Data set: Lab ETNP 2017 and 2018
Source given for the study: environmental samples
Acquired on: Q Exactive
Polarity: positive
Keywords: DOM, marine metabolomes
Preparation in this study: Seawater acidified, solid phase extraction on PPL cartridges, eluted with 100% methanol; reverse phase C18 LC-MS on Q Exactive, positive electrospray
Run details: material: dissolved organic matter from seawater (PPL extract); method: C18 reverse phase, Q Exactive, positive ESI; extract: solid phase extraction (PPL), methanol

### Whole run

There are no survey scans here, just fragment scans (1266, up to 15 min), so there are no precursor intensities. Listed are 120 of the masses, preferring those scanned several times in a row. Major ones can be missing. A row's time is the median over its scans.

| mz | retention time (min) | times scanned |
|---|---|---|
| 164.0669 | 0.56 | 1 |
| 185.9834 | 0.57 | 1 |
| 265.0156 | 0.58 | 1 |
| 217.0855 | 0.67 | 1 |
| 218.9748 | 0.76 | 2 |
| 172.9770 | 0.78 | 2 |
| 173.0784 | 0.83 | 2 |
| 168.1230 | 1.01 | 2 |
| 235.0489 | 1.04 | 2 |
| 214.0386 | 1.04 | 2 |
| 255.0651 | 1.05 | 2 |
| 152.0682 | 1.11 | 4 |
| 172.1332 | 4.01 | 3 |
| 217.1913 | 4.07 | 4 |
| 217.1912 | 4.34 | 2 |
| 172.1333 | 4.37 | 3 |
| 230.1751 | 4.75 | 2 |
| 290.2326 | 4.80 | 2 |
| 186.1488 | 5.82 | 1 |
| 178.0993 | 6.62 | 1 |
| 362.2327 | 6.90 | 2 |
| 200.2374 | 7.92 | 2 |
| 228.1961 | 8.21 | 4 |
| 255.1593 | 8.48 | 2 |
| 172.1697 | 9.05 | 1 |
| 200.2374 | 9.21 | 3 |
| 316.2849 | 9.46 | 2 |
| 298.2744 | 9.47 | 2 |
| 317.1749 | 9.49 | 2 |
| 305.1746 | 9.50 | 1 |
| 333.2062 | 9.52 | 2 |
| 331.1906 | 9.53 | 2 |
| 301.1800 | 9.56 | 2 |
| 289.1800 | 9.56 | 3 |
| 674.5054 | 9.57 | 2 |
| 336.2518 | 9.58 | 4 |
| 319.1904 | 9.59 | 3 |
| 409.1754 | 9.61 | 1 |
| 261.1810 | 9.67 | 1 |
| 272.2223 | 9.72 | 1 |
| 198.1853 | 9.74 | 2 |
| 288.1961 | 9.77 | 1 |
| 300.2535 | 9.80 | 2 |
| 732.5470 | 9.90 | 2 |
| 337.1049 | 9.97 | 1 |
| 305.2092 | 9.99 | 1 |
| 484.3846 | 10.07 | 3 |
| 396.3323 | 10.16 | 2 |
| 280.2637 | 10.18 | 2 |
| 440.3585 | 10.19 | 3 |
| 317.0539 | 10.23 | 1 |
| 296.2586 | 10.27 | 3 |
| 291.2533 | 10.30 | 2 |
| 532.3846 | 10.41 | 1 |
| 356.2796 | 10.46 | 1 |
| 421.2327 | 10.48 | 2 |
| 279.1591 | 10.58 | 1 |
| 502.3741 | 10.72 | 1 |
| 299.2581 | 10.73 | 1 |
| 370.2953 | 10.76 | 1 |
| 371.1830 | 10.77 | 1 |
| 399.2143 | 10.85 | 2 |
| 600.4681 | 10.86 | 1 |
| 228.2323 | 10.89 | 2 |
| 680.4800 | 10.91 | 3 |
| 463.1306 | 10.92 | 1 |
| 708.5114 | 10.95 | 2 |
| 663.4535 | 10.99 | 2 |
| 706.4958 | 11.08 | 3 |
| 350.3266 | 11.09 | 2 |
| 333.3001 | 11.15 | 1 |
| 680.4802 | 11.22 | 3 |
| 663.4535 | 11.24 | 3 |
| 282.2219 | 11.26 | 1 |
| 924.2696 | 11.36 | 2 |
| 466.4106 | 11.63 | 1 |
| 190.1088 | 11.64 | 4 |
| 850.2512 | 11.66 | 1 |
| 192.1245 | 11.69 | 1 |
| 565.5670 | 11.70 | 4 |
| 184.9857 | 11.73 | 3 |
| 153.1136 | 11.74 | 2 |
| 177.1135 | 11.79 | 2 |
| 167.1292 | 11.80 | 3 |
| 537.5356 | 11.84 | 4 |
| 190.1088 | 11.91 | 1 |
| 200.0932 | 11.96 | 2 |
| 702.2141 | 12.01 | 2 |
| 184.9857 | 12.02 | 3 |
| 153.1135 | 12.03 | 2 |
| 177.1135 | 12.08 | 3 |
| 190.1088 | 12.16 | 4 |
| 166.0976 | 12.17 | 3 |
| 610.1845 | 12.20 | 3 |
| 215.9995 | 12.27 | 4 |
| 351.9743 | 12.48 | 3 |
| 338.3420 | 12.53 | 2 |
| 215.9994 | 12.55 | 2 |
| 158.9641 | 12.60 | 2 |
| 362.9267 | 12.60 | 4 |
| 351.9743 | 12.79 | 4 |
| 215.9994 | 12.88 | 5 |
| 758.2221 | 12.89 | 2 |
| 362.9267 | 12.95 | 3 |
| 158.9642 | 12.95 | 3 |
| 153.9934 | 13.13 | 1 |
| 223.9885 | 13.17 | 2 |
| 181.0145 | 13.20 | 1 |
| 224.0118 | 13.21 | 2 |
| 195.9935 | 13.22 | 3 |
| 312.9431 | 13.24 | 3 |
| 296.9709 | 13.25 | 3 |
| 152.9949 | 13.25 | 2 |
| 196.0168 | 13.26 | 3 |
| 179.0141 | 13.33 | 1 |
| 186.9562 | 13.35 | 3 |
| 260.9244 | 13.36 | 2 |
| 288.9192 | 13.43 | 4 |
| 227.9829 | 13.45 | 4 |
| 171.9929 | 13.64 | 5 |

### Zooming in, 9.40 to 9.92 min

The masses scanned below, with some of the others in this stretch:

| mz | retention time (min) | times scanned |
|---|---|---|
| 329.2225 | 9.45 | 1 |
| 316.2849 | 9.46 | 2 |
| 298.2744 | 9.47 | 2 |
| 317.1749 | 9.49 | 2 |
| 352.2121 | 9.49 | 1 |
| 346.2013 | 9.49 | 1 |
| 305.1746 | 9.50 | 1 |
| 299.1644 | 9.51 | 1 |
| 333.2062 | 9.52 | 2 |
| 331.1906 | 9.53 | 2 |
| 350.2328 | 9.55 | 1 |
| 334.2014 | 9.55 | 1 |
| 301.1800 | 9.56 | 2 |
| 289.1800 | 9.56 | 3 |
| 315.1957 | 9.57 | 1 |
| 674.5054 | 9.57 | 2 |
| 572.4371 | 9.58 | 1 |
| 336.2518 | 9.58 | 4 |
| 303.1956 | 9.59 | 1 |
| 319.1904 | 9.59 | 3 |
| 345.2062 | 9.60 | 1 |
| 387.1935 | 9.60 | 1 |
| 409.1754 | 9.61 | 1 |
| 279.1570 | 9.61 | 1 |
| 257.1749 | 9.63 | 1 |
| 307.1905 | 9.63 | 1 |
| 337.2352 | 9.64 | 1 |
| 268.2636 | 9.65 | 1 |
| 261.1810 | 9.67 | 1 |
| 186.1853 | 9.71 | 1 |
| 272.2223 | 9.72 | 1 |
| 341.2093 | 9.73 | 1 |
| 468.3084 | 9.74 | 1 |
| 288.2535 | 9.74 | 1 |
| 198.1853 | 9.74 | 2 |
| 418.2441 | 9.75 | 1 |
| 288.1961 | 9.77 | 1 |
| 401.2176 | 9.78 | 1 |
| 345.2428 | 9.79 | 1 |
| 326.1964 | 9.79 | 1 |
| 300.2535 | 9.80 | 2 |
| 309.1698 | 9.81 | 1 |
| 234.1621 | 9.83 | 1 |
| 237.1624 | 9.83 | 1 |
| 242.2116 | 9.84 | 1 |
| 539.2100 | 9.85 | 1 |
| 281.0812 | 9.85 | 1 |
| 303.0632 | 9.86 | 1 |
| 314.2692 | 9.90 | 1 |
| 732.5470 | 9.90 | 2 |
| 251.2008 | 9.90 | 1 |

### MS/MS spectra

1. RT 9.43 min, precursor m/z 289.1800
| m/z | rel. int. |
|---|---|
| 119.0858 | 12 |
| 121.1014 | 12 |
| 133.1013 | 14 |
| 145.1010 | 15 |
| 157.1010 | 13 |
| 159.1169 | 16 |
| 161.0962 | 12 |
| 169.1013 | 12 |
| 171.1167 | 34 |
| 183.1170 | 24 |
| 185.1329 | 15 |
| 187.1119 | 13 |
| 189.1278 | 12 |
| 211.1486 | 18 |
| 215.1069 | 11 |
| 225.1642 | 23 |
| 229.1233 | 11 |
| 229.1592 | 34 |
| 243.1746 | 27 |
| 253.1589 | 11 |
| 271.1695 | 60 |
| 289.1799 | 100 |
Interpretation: Ion formula C18H25O3+; adduct and structure open.
Assigned peaks: 119.0858 C9H11+; 121.1014 C9H13+; 133.1013 C10H13+; 145.1010 C11H13+; 157.1010 C12H13+; 159.1169 C12H15+; 161.0962 C11H13O+; 169.1013 C13H13+; 171.1167 C13H15+; 183.1170 C14H15+; 185.1329 C14H17+; 187.1119 C13H15O+; 189.1278 C13H17O+; 211.1486 C16H19+; 215.1069 C14H15O2+; 225.1642 C17H21+; 229.1233 C15H17O2+; 229.1592 C16H21O+; 243.1746 C17H23O+; 253.1589 C18H21O+; 271.1695 C18H23O2+; 289.1799 C18H25O3+ precursor

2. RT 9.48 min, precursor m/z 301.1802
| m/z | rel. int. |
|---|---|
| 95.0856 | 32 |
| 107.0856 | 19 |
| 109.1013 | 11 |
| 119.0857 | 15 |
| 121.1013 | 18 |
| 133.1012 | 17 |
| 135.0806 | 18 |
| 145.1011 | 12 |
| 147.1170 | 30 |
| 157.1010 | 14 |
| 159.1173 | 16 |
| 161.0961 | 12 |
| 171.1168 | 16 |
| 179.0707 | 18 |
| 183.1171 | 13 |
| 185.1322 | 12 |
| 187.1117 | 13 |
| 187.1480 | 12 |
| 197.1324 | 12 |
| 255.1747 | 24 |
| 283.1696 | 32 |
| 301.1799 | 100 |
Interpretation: Ion formula C19H25O3+; adduct and structure open.
Assigned peaks: 95.0856 C7H11+; 107.0856 C8H11+; 109.1013 C8H13+; 119.0857 C9H11+; 121.1013 C9H13+; 133.1012 C10H13+; 135.0806 C9H11O+; 145.1011 C11H13+; 147.1170 C11H15+; 157.1010 C12H13+; 159.1173 C12H15+; 161.0961 C11H13O+; 171.1168 C13H15+; 179.0707 C10H11O3+; 183.1171 C14H15+; 185.1322 C14H17+; 187.1117 C13H15O+; 187.1480 C14H19+; 197.1324 C15H17+; 255.1747 C18H23O+; 283.1696 C19H23O2+; 301.1799 C19H25O3+ precursor

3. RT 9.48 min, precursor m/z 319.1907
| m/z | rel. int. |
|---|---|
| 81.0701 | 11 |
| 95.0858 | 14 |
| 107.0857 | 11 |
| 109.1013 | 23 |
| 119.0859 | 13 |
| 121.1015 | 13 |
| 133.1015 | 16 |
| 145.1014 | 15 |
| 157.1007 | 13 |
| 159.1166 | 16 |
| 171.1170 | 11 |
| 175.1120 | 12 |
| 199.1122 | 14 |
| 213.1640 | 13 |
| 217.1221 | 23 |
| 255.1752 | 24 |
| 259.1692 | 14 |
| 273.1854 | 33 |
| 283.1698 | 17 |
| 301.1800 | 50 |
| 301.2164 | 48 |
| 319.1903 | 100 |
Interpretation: Ion formula C19H27O4+; adduct and structure open.
Assigned peaks: 81.0701 C6H9+; 95.0858 C7H11+; 107.0857 C8H11+; 109.1013 C8H13+; 119.0859 C9H11+; 121.1015 C9H13+; 133.1015 C10H13+; 145.1014 C11H13+; 157.1007 C12H13+; 159.1166 C12H15+; 171.1170 C13H15+; 175.1120 C12H15O+; 199.1122 C14H15O+; 213.1640 C16H21+; 217.1221 C14H17O2+; 255.1752 C18H23O+; 259.1692 C17H23O2+; 273.1854 C18H25O2+; 283.1698 C19H23O2+; 301.1800 C19H25O3+; 319.1903 C19H27O4+ precursor

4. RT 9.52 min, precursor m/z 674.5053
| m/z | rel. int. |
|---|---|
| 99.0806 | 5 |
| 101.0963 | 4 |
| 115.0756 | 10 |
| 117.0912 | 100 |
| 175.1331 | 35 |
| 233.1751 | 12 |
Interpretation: Likely PPG (11), CC(O)COC(C)COC(C)COC(C)COC(C)COC(C)COC(C)COC(C)COC(C)COC(C)COC(C)CO (C33H68O12, [M+NH4]+). Class: Organooxygen compounds.
Ranked candidates for C33H68O12 [M+NH4]+: PPG (11), CC(O)COC(C)COC(C)COC(C)COC(C)COC(C)COC(C)COC(C)COC(C)COC(C)COC(C)CO 71%; other 29%
Assigned peaks: 99.0806 C6H11O+; 101.0963 C6H13O+; 115.0756 C6H11O2+; 117.0912 C6H13O2+; 175.1331 C9H19O3+; 233.1751 C12H25O4+

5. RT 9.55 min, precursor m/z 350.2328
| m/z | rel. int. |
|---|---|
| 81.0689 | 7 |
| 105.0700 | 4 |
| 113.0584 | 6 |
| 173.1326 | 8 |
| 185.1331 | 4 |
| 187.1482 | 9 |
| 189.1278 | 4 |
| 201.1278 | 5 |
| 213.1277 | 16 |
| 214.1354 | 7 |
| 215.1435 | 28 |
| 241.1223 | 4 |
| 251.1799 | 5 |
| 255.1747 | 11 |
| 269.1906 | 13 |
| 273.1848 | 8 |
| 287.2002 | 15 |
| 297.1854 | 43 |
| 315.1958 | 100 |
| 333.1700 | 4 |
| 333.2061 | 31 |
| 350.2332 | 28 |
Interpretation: C20H32NO4+; most likely C20H28O4 as [M+NH4]+. No structure assigned.
Assigned peaks: 105.0700 C8H9+; 173.1326 C13H17+; 187.1482 C14H19+; 189.1278 C13H17O+; 201.1278 C14H17O+; 215.1435 C15H19O+; 251.1799 C19H23+; 255.1747 C18H23O+; 269.1906 C19H25O+; 273.1848 C18H25O2+; 287.2002 C19H27O2+; 297.1854 C20H25O2+; 315.1958 C20H27O3+; 333.2061 C20H29O4+; 350.2332 C20H32NO4+ precursor

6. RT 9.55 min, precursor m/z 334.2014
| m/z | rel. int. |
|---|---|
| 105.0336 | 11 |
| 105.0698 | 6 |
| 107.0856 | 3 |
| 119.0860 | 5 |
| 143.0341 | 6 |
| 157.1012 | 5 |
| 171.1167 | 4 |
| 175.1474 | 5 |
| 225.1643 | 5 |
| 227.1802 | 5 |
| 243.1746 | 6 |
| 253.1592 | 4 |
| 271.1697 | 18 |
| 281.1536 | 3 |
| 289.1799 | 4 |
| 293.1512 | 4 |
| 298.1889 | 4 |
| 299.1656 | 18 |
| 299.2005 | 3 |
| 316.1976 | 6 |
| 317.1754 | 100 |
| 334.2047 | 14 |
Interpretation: C19H28NO4+; most likely C19H24O4 as [M+NH4]+. No structure assigned.
Assigned peaks: 105.0336 C7H5O+; 105.0698 C8H9+; 119.0860 C9H11+; 143.0341 C6H7O4+; 157.1012 C12H13+; 171.1167 C13H15+; 175.1474 C13H19+; 225.1643 C17H21+; 227.1802 C17H23+; 243.1746 C17H23O+; 271.1697 C18H23O2+; 289.1799 C18H25O3+; 317.1754 C19H25O4+; 334.2047 C19H28NO4+ precursor

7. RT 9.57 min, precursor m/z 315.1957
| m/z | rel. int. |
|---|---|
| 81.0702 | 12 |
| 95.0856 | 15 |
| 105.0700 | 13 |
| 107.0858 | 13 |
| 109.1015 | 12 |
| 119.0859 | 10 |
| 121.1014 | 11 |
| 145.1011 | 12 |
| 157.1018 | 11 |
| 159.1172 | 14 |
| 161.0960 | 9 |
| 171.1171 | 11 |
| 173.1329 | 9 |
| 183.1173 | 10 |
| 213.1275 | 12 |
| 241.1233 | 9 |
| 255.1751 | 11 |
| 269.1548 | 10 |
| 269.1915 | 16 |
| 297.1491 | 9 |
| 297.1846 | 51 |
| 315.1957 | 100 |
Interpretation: Appears at about the same time as scan 5, and together they fit one molecule, C20H28O4, as [M+NH4]+ there and [M+H-H2O]+ here. The ion is then C20H27O3+.
Assigned peaks: 81.0702 C6H9+; 95.0856 C7H11+; 105.0700 C8H9+; 107.0858 C8H11+; 109.1015 C8H13+; 119.0859 C9H11+; 121.1014 C9H13+; 145.1011 C11H13+; 157.1018 C12H13+; 159.1172 C12H15+; 161.0960 C11H13O+; 171.1171 C13H15+; 173.1329 C13H17+; 183.1173 C14H15+; 213.1275 C15H17O+; 241.1233 C16H17O2+; 255.1751 C18H23O+; 269.1548 C18H21O2+; 297.1846 C20H25O2+; 315.1957 C20H27O3+ precursor

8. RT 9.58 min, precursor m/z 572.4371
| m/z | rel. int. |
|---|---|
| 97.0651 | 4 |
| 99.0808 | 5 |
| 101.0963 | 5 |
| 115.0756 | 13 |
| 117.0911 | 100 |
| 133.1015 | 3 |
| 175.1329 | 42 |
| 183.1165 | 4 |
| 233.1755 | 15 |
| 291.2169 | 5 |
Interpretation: C28H62NO10+; most likely C28H58O10 as [M+NH4]+. No structure assigned.
Ranked candidates for C28H58O10 [M+NH4]+: COCC(C)OCC(C)OCC(C)OCC(C)OCC(C)OCC(C)OCC(C)OCC(C)OCC(C)O 41%; COC(C)COC(C)COC(C)COC(C)COC(C)COC(C)COC(C)COC(C)COC(C)CO 28%; other 31%
Assigned peaks: 99.0808 C6H11O+; 101.0963 C6H13O+; 115.0756 C6H11O2+; 117.0911 C6H13O2+; 175.1329 C9H19O3+; 183.1165 C14H15+; 233.1755 C12H25O4+; 291.2169 C15H31O5+

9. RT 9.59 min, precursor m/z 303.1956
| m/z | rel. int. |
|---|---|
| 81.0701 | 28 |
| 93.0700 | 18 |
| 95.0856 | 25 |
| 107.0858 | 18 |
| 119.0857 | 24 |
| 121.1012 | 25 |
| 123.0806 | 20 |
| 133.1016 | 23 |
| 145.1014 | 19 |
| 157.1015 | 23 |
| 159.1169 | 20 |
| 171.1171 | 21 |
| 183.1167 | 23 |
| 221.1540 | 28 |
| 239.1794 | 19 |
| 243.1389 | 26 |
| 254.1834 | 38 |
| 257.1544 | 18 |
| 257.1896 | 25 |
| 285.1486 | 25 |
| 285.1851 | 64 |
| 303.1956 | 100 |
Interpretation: Ion formula C19H27O3+; adduct and structure open.
Ranked candidates for C19H26O3 [M+H]+: Allethrin, C=CCC1=C(C)C(OC(=O)C2C(C=C(C)C)C2(C)C)CC1=O 17%; caribenol A, CC1=CC2CC(C)C3CCC(C)C4=C3C(O)(OC4=O)C2(C)C1 6%; CC1CCC2(C)C(=O)C=CCC2C1(C)CCC1=CC(=O)OC1 4%; other 73%
Assigned peaks: 81.0701 C6H9+; 93.0700 C7H9+; 95.0856 C7H11+; 107.0858 C8H11+; 119.0857 C9H11+; 121.1012 C9H13+; 123.0806 C8H11O+; 133.1016 C10H13+; 145.1014 C11H13+; 157.1015 C12H13+; 159.1169 C12H15+; 171.1171 C13H15+; 183.1167 C14H15+; 221.1540 C14H21O2+; 239.1794 C18H23+; 243.1389 C16H19O2+; 257.1544 C17H21O2+; 257.1896 C18H25O+; 285.1851 C19H25O2+; 303.1956 C19H27O3+ precursor

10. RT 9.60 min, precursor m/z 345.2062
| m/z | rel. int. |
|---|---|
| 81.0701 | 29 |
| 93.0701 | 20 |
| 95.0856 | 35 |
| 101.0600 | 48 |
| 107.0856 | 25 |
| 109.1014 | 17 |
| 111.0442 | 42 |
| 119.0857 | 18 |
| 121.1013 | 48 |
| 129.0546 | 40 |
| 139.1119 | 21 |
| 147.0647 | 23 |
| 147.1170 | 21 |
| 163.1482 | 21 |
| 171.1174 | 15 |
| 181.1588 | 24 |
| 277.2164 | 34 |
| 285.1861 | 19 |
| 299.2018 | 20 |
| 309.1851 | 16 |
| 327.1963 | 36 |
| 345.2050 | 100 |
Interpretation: Ion formula C21H29O4+; adduct and structure open.
Assigned peaks: 81.0701 C6H9+; 93.0701 C7H9+; 95.0856 C7H11+; 101.0600 C5H9O2+; 107.0856 C8H11+; 109.1014 C8H13+; 111.0442 C6H7O2+; 119.0857 C9H11+; 121.1013 C9H13+; 129.0546 C6H9O3+; 139.1119 C9H15O+; 147.0647 C6H11O4+; 147.1170 C11H15+; 163.1482 C12H19+; 171.1174 C13H15+; 181.1588 C12H21O+; 285.1861 C19H25O2+; 299.2018 C20H27O2+; 309.1851 C21H25O2+; 327.1963 C21H27O3+; 345.2050 C21H29O4+ precursor

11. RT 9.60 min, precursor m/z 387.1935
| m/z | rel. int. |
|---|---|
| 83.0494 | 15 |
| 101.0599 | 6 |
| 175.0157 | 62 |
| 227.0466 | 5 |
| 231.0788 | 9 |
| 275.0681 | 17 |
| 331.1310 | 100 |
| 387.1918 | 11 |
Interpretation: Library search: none. Candidate ion formulas, none certain: C19H32O6P+, score 0.49. Neutral losses: C4H8 to 331.1310. Fragments with one fitting formula: 101.0599 C5H9O2+, 83.0494 C5H7O+.

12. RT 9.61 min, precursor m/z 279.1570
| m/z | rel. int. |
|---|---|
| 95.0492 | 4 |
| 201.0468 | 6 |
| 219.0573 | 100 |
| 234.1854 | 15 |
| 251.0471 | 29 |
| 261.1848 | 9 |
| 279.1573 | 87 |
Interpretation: Ion formula C14H24NaO4+; adduct and structure open. This ion alone may not settle the call.

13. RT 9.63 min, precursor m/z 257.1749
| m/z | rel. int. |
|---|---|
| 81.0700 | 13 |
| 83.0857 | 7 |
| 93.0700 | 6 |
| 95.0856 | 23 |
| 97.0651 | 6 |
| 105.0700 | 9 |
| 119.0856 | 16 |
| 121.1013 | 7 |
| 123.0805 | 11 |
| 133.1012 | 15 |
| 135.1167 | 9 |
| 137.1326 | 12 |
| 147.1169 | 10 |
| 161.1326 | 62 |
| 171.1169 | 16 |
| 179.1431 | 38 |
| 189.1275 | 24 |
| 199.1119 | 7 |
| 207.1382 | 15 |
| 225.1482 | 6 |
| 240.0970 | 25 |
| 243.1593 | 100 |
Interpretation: A weak lead: FA 13:2;O2 methyl ester, C14H24O4, [M+H]+.
Assigned peaks: 81.0700 C6H9+; 83.0857 C6H11+; 93.0700 C7H9+; 95.0856 C7H11+; 97.0651 C6H9O+; 105.0700 C8H9+; 119.0856 C9H11+; 121.1013 C9H13+; 123.0805 C8H11O+; 133.1012 C10H13+; 135.1167 C10H15+; 137.1326 C10H17+; 147.1169 C11H15+; 161.1326 C12H17+; 171.1169 C13H15+; 179.1431 C12H19O+; 189.1275 C13H17O+; 207.1382 C13H19O2+; 225.1482 C13H21O3+; 243.1593 C13H23O4+

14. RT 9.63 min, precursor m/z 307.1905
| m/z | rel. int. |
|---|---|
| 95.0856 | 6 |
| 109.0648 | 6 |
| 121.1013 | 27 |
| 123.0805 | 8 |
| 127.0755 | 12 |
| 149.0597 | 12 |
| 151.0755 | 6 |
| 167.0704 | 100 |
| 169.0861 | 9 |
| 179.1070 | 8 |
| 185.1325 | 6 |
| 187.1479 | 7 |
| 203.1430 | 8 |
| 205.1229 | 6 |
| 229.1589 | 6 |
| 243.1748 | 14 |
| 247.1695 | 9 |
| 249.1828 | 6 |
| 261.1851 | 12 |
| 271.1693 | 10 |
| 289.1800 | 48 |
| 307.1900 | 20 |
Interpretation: Ion formula C18H27O4+; adduct and structure open.
Assigned peaks: 95.0856 C7H11+; 109.0648 C7H9O+; 121.1013 C9H13+; 123.0805 C8H11O+; 127.0755 C7H11O2+; 149.0597 C9H9O2+; 151.0755 C9H11O2+; 167.0704 C9H11O3+; 169.0861 C9H13O3+; 179.1070 C11H15O2+; 185.1325 C14H17+; 187.1479 C14H19+; 203.1430 C14H19O+; 205.1229 C13H17O2+; 229.1589 C16H21O+; 243.1748 C17H23O+; 247.1695 C16H23O2+; 261.1851 C17H25O2+; 271.1693 C18H23O2+; 289.1800 C18H25O3+; 307.1900 C18H27O4+ precursor

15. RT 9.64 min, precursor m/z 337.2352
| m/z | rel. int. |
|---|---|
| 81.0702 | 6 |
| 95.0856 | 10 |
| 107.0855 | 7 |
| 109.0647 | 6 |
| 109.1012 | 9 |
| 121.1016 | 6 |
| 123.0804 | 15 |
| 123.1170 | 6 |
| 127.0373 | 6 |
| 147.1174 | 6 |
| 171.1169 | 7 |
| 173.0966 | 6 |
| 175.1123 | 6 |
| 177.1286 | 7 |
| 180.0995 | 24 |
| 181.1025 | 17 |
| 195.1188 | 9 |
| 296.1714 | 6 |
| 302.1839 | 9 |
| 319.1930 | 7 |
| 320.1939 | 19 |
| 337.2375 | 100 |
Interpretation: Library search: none. No formula scored well. Fragments with one fitting formula: 123.1170 C9H15+, 123.0804 C8H11O+, 121.1016 C9H13+, 109.1012 C8H13+, 109.0647 C7H9O+, 107.0855 C8H11+, 95.0856 C7H11+, 81.0702 C6H9+.

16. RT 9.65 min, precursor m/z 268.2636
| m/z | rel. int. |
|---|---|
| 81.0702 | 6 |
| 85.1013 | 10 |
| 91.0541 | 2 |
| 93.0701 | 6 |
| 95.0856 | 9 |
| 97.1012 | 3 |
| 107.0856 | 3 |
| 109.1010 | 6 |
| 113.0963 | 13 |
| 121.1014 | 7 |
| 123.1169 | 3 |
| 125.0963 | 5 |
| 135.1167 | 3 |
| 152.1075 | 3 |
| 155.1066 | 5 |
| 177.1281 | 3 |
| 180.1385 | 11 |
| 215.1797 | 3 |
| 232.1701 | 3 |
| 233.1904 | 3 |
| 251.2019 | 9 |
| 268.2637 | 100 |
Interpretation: Ion formula C17H34NO+; adduct and structure open. This ion alone may not settle the call.
Assigned peaks: 81.0702 C6H9+; 85.1013 C6H13+; 91.0541 C7H7+; 93.0701 C7H9+; 95.0856 C7H11+; 97.1012 C7H13+; 107.0856 C8H11+; 109.1010 C8H13+; 113.0963 C7H13O+; 121.1014 C9H13+; 123.1169 C9H15+; 125.0963 C8H13O+; 135.1167 C10H15+; 268.2637 C17H34NO+ precursor

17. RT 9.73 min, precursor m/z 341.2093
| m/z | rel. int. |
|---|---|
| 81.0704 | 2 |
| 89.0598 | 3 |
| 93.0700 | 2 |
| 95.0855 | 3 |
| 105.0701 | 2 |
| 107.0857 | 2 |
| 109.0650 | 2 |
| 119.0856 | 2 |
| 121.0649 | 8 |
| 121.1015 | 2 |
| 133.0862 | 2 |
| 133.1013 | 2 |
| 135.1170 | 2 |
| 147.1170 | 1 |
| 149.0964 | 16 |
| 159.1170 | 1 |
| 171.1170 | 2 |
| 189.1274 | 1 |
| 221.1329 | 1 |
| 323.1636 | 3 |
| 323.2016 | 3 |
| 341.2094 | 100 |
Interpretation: C20H30NaO3+; most likely C20H30O3 as [M+Na]+. No structure assigned.
Assigned peaks: 81.0704 C6H9+; 93.0700 C7H9+; 95.0855 C7H11+; 105.0701 C8H9+; 107.0857 C8H11+; 109.0650 C7H9O+; 119.0856 C9H11+; 121.0649 C8H9O+; 121.1015 C9H13+; 133.1013 C10H13+; 135.1170 C10H15+; 147.1170 C11H15+; 149.0964 C10H13O+; 159.1170 C12H15+; 171.1170 C13H15+; 189.1274 C13H17O+; 221.1329 C17H17+; 341.2094 C20H30NaO3+ precursor

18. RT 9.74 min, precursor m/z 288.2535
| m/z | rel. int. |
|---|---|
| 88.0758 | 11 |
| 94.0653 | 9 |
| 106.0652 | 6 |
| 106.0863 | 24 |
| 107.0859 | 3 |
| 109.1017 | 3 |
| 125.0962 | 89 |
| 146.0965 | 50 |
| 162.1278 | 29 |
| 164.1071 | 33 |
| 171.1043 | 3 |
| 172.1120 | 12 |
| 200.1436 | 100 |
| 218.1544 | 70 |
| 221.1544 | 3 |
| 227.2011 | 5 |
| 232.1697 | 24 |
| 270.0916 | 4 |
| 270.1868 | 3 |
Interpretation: Ion formula C16H34NO3+; adduct and structure open. This scan alone may not settle the call. Much of the strong signal is not assigned to this ion.

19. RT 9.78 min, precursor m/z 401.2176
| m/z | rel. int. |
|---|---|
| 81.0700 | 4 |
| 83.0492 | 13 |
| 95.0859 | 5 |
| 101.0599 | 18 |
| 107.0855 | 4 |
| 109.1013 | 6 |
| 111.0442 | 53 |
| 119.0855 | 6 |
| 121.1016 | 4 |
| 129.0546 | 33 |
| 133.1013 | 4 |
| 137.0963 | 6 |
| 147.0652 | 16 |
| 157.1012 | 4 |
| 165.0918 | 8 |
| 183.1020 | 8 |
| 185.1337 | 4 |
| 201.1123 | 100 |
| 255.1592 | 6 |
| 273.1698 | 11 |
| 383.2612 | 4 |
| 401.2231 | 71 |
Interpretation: Possibly a dimer of the ion at 201.1123. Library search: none. Candidate ion formulas, none certain: C20H33O8+, score 0.83. If right, neutral C20H32O8, [M+H]+. If C20H33O8+: fragment formulas: 273.1698 C14H25O5+, 255.1592 C14H23O4+, 201.1123 C10H17O4+, 183.1020 C10H15O3+, 165.0918 C10H13O2+, 157.1012 C12H13+, 147.0652 C6H11O4+, 137.0963 C9H13O+, 129.0546 C6H9O3+, 119.0855 C9H11+, 111.0442 C6H7O2+, 109.1013 C8H13+, 101.0599 C5H9O2+, 95.0859 C7H11+, 83.0492 C5H7O+, 81.0700 C6H9+.

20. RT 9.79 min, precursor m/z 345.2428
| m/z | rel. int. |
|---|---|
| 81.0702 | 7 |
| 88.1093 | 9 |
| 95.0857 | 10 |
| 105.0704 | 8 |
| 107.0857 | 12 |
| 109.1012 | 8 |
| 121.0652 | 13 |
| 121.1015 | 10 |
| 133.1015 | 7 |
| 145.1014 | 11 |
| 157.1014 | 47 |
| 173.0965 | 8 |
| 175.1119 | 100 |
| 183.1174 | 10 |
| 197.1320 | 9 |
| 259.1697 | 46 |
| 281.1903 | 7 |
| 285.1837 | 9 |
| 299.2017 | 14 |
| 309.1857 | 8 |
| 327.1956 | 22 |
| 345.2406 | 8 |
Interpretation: Ion formula C22H33O3+; adduct and structure open.
Assigned peaks: 81.0702 C6H9+; 95.0857 C7H11+; 105.0704 C8H9+; 107.0857 C8H11+; 109.1012 C8H13+; 121.0652 C8H9O+; 121.1015 C9H13+; 133.1015 C10H13+; 145.1014 C11H13+; 157.1014 C12H13+; 173.0965 C12H13O+; 175.1119 C12H15O+; 183.1174 C14H15+; 197.1320 C15H17+; 259.1697 C17H23O2+; 281.1903 C20H25O+; 299.2017 C20H27O2+; 345.2406 C22H33O3+ precursor

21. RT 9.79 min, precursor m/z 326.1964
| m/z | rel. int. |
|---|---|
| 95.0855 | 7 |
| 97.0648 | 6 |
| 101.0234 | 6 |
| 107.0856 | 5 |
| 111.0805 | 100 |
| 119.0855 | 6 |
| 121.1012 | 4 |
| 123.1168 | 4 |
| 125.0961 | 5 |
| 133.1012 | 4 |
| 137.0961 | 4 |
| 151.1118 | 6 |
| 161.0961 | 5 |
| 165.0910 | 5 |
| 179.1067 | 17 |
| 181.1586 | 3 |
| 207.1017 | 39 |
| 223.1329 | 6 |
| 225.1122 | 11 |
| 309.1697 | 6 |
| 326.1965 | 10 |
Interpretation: Tentative composition C17H28NO5+.
Assigned peaks: 95.0855 C7H11+; 97.0648 C6H9O+; 101.0234 C4H5O3+; 107.0856 C8H11+; 111.0805 C7H11O+; 119.0855 C9H11+; 121.1012 C9H13+; 123.1168 C9H15+; 125.0961 C8H13O+; 137.0961 C9H13O+; 151.1118 C10H15O+; 161.0961 C11H13O+; 165.0910 C10H13O2+; 179.1067 C11H15O2+; 207.1017 C12H15O3+; 223.1329 C13H19O3+; 225.1122 C12H17O4+; 309.1697 C17H25O5+; 326.1965 C17H28NO5+ precursor

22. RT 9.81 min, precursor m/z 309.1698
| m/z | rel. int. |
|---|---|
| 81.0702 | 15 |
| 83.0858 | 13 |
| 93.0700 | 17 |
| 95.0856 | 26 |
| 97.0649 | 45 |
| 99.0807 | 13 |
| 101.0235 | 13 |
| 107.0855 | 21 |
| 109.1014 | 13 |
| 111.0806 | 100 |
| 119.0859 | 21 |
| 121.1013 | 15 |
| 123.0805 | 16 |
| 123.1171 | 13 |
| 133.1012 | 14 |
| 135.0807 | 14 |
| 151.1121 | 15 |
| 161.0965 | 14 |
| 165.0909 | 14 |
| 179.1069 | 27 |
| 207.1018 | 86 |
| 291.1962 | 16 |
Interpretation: Ion formula C17H25O5+; adduct and structure open.
Assigned peaks: 81.0702 C6H9+; 83.0858 C6H11+; 93.0700 C7H9+; 95.0856 C7H11+; 97.0649 C6H9O+; 99.0807 C6H11O+; 101.0235 C4H5O3+; 107.0855 C8H11+; 109.1014 C8H13+; 111.0806 C7H11O+; 119.0859 C9H11+; 121.1013 C9H13+; 123.0805 C8H11O+; 123.1171 C9H15+; 133.1012 C10H13+; 135.0807 C9H11O+; 151.1121 C10H15O+; 161.0965 C11H13O+; 165.0909 C10H13O2+; 179.1069 C11H15O2+; 207.1018 C12H15O3+

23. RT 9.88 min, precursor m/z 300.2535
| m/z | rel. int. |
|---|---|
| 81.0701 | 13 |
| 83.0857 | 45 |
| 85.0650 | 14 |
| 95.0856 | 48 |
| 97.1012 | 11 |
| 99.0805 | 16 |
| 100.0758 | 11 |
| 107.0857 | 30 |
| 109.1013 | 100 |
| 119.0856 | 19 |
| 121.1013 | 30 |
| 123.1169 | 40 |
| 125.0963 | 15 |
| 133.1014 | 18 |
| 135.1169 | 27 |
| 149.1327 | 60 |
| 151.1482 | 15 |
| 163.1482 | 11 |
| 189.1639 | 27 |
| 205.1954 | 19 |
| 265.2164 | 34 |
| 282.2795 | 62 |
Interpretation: C17H34NO3+; most likely C17H30O3 as [M+NH4]+. No structure assigned.
Assigned peaks: 81.0701 C6H9+; 83.0857 C6H11+; 85.0650 C5H9O+; 95.0856 C7H11+; 97.1012 C7H13+; 99.0805 C6H11O+; 107.0857 C8H11+; 109.1013 C8H13+; 119.0856 C9H11+; 121.1013 C9H13+; 123.1169 C9H15+; 125.0963 C8H13O+; 133.1014 C10H13+; 135.1169 C10H15+; 149.1327 C11H17+; 151.1482 C11H19+; 163.1482 C12H19+; 189.1639 C14H21+; 205.1954 C15H25+; 265.2164 C17H29O2+

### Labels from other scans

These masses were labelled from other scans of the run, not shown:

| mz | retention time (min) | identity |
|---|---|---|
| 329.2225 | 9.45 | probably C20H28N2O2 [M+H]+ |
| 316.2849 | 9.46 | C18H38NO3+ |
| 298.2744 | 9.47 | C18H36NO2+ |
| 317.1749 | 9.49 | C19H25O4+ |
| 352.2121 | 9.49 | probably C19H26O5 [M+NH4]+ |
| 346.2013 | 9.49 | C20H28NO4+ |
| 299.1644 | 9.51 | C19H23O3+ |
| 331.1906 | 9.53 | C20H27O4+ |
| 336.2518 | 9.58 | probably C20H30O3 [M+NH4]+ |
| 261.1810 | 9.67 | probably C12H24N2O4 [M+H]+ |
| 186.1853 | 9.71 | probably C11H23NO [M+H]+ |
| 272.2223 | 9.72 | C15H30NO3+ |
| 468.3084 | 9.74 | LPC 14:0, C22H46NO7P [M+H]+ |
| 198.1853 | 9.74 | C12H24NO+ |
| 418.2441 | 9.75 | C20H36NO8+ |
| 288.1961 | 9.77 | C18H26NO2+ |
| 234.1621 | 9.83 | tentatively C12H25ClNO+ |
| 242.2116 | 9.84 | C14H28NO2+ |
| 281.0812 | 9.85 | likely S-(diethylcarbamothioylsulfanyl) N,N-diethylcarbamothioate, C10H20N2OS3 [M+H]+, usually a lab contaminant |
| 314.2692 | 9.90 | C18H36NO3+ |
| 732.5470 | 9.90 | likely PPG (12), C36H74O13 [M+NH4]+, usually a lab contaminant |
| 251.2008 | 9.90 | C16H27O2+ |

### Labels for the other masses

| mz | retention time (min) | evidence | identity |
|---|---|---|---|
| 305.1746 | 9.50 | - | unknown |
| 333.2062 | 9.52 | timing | probably [M+H]+ of the molecule that gives 350.2328 (C20H28O4) |
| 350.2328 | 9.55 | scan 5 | probably C20H28O4 [M+NH4]+ |
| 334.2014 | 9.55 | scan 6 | probably C19H24O4 [M+NH4]+ |
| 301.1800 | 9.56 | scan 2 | C19H25O3+ |
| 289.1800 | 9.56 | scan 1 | C18H25O3+ |
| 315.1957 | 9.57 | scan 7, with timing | probably [M+H-H2O]+ of the molecule that gives 350.2328 (C20H28O4) |
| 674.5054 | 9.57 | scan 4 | likely PPG (11), C33H68O12 [M+NH4]+, usually a lab contaminant |
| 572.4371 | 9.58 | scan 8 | probably C28H58O10 [M+NH4]+, in a PEG-type series, so probably a contaminant |
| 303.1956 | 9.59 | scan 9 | C19H27O3+ |
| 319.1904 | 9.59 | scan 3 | C19H27O4+ |
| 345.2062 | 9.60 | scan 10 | C21H29O4+ |
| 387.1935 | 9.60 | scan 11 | unknown |
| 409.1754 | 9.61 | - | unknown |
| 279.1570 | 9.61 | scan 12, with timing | probably [M+Na]+ of the molecule that gives 257.1749 (tentatively FA 13:2;O2 methyl ester) |
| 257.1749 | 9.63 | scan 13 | tentatively FA 13:2;O2 methyl ester, C14H24O4 [M+H]+ |
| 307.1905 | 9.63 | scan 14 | C18H27O4+ |
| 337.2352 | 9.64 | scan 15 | unknown |
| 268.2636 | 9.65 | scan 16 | probably C17H34NO+ |
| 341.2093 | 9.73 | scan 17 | probably C20H30O3 [M+Na]+ |
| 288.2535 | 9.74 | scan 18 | probably C16H34NO3+ (the spectrum may be mixed) |
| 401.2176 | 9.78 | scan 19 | unknown |
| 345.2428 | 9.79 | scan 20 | C22H33O3+ |
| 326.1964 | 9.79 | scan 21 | tentatively C17H28NO5+ |
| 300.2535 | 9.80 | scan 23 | probably C17H30O3 [M+NH4]+ |
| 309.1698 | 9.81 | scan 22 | C17H25O5+ |
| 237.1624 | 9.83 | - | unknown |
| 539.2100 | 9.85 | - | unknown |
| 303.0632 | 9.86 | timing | probably [M+Na]+ of the molecule that gives 281.0812 (C10H20N2OS3), usually a lab contaminant |

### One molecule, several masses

- At 9.55 min, 3 masses probably come from one molecule, C20H28O4: 350.2328 [M+NH4]+, 333.2062 [M+H]+ and 315.1957 [M+H-H2O]+.
- At 9.63 min, 2 masses probably come from one molecule, tentatively FA 13:2;O2 methyl ester (C14H24O4): 257.1749 [M+H]+ and 279.1570 [M+Na]+.
- At 9.85 min, 2 masses probably come from one molecule, likely S-(diethylcarbamothioylsulfanyl) N,N-diethylcarbamothioate (C10H20N2OS3), usually a lab contaminant: 281.0812 [M+H]+ and 303.0632 [M+Na]+.